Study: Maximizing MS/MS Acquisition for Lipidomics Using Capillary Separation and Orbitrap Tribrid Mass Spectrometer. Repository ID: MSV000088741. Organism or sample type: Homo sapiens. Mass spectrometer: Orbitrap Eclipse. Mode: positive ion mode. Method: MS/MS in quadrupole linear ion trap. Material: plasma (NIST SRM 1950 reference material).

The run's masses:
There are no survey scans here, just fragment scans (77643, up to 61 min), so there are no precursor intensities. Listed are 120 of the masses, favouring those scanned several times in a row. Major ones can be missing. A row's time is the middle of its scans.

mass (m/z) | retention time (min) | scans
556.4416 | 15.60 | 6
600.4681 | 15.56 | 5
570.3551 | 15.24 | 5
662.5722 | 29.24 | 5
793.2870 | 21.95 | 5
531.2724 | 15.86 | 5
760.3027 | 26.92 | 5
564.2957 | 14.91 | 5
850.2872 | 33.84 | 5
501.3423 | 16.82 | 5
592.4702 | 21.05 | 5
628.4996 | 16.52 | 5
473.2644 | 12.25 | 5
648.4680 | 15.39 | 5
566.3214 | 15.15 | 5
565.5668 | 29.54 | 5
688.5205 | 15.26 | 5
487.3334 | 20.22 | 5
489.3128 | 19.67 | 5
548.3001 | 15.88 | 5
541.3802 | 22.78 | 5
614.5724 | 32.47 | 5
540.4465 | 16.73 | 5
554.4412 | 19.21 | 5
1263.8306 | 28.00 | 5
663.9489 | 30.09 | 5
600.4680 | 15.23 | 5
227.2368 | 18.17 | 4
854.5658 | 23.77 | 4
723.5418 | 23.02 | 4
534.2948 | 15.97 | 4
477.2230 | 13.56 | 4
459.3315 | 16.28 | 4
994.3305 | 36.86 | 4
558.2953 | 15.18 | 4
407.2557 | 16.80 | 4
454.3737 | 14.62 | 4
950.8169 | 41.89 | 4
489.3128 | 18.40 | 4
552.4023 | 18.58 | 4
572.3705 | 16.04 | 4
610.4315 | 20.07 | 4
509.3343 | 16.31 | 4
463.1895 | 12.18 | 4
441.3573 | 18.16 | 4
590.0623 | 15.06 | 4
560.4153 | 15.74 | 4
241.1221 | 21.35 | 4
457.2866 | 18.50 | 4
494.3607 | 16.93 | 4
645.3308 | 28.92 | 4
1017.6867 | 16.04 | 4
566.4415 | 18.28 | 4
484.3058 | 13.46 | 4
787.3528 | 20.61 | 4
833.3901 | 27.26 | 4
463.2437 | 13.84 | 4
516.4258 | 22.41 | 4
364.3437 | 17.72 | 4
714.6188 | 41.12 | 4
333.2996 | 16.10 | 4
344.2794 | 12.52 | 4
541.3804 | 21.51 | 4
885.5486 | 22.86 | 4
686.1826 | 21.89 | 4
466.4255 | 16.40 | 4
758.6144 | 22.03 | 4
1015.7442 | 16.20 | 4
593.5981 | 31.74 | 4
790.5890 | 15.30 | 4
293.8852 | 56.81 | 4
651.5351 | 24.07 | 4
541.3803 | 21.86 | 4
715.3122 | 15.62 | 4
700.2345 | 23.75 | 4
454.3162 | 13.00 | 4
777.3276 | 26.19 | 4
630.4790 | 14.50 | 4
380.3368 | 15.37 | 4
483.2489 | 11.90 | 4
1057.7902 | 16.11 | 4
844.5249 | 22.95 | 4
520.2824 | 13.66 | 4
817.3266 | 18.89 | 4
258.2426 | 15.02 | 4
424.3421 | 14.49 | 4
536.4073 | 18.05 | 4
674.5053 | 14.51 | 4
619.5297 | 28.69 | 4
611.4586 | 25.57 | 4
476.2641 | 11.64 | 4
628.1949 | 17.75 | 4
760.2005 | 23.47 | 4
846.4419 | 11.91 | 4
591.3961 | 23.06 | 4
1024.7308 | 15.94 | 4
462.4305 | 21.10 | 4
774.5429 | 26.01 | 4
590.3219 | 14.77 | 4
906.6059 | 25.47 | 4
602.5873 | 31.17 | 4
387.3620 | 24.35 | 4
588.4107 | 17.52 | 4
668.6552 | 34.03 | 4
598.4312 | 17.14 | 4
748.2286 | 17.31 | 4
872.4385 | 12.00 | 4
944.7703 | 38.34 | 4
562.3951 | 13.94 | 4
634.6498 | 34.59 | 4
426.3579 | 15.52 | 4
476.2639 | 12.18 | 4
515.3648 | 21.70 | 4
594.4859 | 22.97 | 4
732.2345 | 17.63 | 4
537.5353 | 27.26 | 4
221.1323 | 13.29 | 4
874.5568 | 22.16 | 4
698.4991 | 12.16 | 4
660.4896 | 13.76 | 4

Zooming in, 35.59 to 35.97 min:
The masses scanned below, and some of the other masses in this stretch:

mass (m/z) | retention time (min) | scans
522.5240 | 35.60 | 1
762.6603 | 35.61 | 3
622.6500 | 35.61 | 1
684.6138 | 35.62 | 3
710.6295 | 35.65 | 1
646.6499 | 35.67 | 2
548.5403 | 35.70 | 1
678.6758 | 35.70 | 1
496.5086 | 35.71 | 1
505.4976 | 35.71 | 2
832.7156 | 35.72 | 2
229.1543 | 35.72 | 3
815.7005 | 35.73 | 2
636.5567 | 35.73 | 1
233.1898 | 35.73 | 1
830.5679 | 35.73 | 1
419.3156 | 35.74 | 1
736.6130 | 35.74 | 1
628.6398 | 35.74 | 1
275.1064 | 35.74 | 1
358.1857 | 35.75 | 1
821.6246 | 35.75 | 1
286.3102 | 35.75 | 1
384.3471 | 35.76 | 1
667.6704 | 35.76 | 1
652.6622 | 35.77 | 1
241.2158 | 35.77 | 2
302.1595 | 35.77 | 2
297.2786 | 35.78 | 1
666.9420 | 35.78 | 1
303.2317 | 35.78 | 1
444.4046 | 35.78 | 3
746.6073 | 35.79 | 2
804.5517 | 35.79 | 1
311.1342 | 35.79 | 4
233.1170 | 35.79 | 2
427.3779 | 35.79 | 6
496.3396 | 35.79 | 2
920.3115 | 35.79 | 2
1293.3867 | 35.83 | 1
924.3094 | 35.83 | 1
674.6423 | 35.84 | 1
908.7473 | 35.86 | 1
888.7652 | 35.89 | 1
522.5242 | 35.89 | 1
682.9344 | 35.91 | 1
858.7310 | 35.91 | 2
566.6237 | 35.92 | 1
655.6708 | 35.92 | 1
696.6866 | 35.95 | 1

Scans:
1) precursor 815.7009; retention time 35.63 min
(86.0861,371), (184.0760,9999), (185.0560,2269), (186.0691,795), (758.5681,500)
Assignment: C47H96N2O6P+; most likely C47H95N2O6P as [M+H]+. No structure assigned. Class: Sphingolipids.
Peak formulas, by exact mass: 184.0760: C12H10NO+

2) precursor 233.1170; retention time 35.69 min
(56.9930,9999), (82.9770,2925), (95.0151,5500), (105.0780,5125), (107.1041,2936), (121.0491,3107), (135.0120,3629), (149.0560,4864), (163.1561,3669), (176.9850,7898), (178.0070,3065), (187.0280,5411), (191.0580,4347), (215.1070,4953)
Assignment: Mass differences fit H2O to 215.1070.

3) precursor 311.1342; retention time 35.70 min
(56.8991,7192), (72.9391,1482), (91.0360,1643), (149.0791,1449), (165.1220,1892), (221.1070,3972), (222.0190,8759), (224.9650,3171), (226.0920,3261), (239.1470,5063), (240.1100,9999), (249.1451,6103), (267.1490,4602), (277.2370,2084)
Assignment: Likely siloxane background ion. A better scan would help confirm this.

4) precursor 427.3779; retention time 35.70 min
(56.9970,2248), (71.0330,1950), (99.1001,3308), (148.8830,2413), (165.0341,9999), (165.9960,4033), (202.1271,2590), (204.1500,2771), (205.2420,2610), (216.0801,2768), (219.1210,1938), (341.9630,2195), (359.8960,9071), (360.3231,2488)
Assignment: The ion is C26H51O4+. A better scan would help confirm this. Much of the strong signal is not assigned to this ion.

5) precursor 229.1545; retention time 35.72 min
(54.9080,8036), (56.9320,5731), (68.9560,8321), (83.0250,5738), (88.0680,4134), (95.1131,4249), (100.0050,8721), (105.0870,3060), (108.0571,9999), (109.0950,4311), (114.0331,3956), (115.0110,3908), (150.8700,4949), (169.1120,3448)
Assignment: Tentative composition C11H21N2O3+. A better scan would help confirm this.

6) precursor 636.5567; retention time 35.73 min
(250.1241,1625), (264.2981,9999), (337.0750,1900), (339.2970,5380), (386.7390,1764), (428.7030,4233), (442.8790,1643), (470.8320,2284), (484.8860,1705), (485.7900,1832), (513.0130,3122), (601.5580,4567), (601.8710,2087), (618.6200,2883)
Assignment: Tentative composition C39H74NO5+. A better scan would help confirm this. Much of the strong signal is not assigned to this ion.

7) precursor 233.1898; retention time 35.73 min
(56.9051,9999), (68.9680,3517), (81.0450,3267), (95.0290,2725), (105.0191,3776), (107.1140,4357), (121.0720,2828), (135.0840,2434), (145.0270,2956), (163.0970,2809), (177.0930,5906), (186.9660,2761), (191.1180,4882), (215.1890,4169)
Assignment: Tentative composition C16H25O+. This spectrum alone may not be enough to confirm it. Much of the strong signal is not assigned to this ion.

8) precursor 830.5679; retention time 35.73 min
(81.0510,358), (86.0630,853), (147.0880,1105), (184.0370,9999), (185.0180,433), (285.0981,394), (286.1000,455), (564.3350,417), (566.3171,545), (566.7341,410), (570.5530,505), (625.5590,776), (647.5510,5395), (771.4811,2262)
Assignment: Tentative composition C46H82NNaO8P+.
Peak formulas, by exact mass: 647.5510: C41H76O3P+ loss of C5H6NNaO5

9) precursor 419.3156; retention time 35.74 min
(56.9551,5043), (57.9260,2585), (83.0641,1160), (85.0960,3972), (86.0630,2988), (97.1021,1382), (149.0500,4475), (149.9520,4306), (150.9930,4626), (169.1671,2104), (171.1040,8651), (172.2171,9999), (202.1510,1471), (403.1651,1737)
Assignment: Tentative composition C26H43O4+. Much of the strong signal is not assigned to this ion.

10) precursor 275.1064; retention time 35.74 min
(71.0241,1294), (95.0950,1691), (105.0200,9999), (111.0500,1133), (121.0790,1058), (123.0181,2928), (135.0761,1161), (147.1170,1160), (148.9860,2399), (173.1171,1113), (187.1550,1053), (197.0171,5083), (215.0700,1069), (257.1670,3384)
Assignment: Unassigned.

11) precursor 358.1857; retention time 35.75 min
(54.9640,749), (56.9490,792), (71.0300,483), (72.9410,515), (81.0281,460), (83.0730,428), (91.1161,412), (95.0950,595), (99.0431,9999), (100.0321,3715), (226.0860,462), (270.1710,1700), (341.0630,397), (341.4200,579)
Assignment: Tentative composition C17H28NO7+.
Peak formulas, by exact mass: 99.0431: C5H7O2+; 226.0860: C14H12NO2+

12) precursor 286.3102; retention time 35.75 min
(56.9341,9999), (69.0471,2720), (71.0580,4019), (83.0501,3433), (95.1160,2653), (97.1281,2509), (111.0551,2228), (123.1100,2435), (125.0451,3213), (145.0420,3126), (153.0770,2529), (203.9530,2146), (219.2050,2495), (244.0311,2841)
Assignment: Not annotated.

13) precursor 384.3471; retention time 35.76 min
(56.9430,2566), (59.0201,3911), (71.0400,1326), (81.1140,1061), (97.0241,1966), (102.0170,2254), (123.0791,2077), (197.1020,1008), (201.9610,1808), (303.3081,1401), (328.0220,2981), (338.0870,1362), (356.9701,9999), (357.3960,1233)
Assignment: Tentative composition C23H46NO3+. Much of the strong signal is not assigned to this ion.

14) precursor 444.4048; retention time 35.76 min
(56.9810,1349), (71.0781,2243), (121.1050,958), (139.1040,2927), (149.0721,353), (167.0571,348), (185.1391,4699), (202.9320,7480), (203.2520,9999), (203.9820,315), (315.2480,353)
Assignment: The ion is C26H54NO4+. A better scan would help confirm this. Much of the strong signal is not assigned to this ion.

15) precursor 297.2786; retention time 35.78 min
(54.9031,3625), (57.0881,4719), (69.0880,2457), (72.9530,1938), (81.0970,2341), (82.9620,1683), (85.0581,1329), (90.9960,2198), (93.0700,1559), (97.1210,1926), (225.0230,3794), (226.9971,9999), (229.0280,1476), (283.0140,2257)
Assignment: Tentative composition C19H37O2+. Much of the strong signal is not assigned to this ion.

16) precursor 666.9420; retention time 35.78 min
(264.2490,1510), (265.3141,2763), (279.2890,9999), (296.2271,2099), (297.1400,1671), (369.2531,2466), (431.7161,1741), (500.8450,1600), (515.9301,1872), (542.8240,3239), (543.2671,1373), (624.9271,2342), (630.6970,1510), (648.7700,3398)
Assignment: Likely inorganic or metal-containing ion.

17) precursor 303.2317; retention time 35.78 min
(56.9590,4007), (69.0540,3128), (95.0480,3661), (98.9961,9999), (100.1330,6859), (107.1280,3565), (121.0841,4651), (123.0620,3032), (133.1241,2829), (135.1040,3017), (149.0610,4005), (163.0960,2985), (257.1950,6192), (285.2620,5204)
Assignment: Tentative composition C20H31O2+. Much of the strong signal is not assigned to this ion.

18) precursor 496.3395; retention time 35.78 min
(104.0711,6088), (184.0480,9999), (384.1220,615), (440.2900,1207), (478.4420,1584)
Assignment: Tentative composition C24H51NO7P+. A better scan would help confirm this.
Peak formulas, by exact mass: 104.0711: C4H10NO2+

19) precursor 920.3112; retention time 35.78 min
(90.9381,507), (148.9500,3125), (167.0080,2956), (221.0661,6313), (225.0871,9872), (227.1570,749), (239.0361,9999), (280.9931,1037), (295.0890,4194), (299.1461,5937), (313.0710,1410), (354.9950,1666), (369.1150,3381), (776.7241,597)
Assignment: Likely siloxane background ion. A better scan would help confirm this.

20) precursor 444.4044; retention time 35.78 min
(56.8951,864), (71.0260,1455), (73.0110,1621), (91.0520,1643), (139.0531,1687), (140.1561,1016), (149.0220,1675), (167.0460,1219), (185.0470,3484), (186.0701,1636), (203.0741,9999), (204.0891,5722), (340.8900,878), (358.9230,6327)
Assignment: The ion is C26H54NO4+. A better scan would help confirm this. Much of the strong signal is not assigned to this ion.

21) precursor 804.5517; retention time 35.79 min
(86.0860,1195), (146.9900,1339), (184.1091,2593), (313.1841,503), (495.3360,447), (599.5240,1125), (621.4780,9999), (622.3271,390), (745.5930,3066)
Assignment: C44H80NNaO8P+; most likely C44H80NO8P as [M+Na]+. No structure assigned. Class: Glycerophospholipids.

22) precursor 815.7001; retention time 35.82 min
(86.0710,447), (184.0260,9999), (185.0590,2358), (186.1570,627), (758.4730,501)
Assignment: Tentative composition C47H96N2O6P+.

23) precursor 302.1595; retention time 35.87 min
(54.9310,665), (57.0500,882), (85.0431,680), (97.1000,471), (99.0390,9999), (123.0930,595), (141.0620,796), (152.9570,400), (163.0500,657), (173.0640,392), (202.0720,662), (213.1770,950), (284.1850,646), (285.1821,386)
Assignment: The ion is C14H24NO6+. A better scan would help confirm this. Much of the strong signal is not assigned to this ion.

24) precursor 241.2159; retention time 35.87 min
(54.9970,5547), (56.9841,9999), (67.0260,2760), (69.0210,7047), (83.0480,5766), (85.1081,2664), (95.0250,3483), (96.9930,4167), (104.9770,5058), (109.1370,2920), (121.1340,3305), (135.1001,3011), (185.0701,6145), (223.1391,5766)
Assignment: Not annotated.

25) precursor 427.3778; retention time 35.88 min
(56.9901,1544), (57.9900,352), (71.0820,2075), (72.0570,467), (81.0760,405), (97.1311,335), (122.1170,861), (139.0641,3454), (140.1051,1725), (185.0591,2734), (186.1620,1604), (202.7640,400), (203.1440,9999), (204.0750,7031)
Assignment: The ion is C26H51O4+. A better scan would help confirm this. Much of the strong signal is not assigned to this ion.

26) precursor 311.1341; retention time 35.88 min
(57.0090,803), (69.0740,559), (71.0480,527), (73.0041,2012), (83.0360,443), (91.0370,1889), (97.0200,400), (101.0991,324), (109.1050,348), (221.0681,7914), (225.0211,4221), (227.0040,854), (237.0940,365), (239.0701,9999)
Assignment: Likely siloxane background ion. A better scan would help confirm this.

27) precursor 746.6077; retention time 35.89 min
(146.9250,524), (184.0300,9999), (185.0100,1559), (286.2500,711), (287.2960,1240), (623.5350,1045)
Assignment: Formula candidates: C42H85NO7P+ 0.20.

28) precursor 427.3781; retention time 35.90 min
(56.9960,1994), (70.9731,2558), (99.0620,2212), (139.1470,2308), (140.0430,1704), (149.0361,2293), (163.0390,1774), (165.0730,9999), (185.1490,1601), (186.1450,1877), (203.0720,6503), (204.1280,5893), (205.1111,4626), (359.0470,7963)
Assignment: The ion is C26H51O4+. A better scan would help confirm this. Much of the strong signal is not assigned to this ion.

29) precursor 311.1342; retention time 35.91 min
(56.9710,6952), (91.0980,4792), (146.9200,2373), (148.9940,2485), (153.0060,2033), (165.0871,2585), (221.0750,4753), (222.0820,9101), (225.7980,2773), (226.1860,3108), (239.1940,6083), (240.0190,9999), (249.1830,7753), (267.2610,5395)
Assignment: Likely siloxane background ion. A better scan would help confirm this.

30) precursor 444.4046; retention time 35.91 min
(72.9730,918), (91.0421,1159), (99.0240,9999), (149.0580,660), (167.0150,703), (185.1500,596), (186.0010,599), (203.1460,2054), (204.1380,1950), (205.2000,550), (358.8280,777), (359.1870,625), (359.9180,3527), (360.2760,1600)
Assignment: Tentative composition C26H54NO4+.

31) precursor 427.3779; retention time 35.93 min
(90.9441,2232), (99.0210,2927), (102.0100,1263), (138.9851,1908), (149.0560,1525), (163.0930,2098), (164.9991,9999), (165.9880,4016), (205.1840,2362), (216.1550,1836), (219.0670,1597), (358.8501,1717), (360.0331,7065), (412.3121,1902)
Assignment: The ion is C26H51O4+. A better scan would help confirm this. Much of the strong signal is not assigned to this ion.

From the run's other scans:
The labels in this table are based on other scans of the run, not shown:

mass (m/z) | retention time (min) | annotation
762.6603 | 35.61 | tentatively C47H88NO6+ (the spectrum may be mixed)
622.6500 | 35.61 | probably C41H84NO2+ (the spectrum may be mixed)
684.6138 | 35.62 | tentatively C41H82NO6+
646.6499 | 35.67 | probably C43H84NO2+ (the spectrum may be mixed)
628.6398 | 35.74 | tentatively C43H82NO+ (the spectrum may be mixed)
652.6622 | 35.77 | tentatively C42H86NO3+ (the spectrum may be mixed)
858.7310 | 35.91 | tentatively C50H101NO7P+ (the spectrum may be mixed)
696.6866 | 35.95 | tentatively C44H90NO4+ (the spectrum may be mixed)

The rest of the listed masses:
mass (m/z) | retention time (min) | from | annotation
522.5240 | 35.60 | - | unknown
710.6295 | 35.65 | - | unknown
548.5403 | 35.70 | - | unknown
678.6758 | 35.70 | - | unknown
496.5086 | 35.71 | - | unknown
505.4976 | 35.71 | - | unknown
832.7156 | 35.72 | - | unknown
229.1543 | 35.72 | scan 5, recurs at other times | tentatively C11H21N2O3+ (perhaps background, or a peak's tail)
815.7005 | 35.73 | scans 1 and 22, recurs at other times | probably C47H95N2O6P [M+H]+ (perhaps background, or a peak's tail)
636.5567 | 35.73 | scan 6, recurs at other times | tentatively C39H74NO5+ (the spectrum may be mixed) (perhaps background, or a peak's tail)
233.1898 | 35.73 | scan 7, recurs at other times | tentatively C16H25O+ (the spectrum may be mixed) (perhaps background, or a peak's tail)
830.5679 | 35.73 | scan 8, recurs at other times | tentatively C46H82NNaO8P+ (perhaps background, or a peak's tail)
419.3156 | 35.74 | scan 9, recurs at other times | tentatively C26H43O4+ (the spectrum may be mixed) (perhaps background, or a peak's tail)
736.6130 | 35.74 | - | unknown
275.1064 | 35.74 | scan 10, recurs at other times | unknown (perhaps background, or a peak's tail)
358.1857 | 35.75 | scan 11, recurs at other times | tentatively C17H28NO7+ (perhaps background, or a peak's tail)
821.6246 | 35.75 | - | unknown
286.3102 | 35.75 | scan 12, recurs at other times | unknown (perhaps background, or a peak's tail)
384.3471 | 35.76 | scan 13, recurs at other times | tentatively C23H46NO3+ (the spectrum may be mixed) (perhaps background, or a peak's tail)
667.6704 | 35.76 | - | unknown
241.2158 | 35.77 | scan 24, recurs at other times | unknown (perhaps background, or a peak's tail)
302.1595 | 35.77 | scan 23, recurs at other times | probably C14H24NO6+ (the spectrum may be mixed) (perhaps background, or a peak's tail)
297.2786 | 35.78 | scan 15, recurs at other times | tentatively C19H37O2+ (the spectrum may be mixed) (perhaps background, or a peak's tail)
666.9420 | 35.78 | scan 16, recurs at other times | probably an inorganic or metal-containing ion (perhaps background, or a peak's tail)
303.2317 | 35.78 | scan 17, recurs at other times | tentatively C20H31O2+ (the spectrum may be mixed) (perhaps background, or a peak's tail)
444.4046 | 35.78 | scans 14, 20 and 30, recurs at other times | probably C26H54NO4+ (the spectrum may be mixed) (perhaps background, or a peak's tail)
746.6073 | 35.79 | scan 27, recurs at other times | unknown (perhaps background, or a peak's tail)
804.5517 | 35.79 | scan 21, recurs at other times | probably C44H80NO8P [M+Na]+ (perhaps background, or a peak's tail)
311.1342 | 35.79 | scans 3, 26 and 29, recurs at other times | probably a siloxane background ion (perhaps background, or a peak's tail)
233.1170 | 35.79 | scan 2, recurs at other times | unknown (perhaps background, or a peak's tail)
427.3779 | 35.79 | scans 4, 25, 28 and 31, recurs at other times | probably C26H51O4+ (the spectrum may be mixed) (perhaps background, or a peak's tail)
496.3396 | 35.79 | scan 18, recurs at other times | tentatively C24H51NO7P+ (perhaps background, or a peak's tail)
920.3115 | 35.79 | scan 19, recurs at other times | probably a siloxane background ion (perhaps background, or a peak's tail)
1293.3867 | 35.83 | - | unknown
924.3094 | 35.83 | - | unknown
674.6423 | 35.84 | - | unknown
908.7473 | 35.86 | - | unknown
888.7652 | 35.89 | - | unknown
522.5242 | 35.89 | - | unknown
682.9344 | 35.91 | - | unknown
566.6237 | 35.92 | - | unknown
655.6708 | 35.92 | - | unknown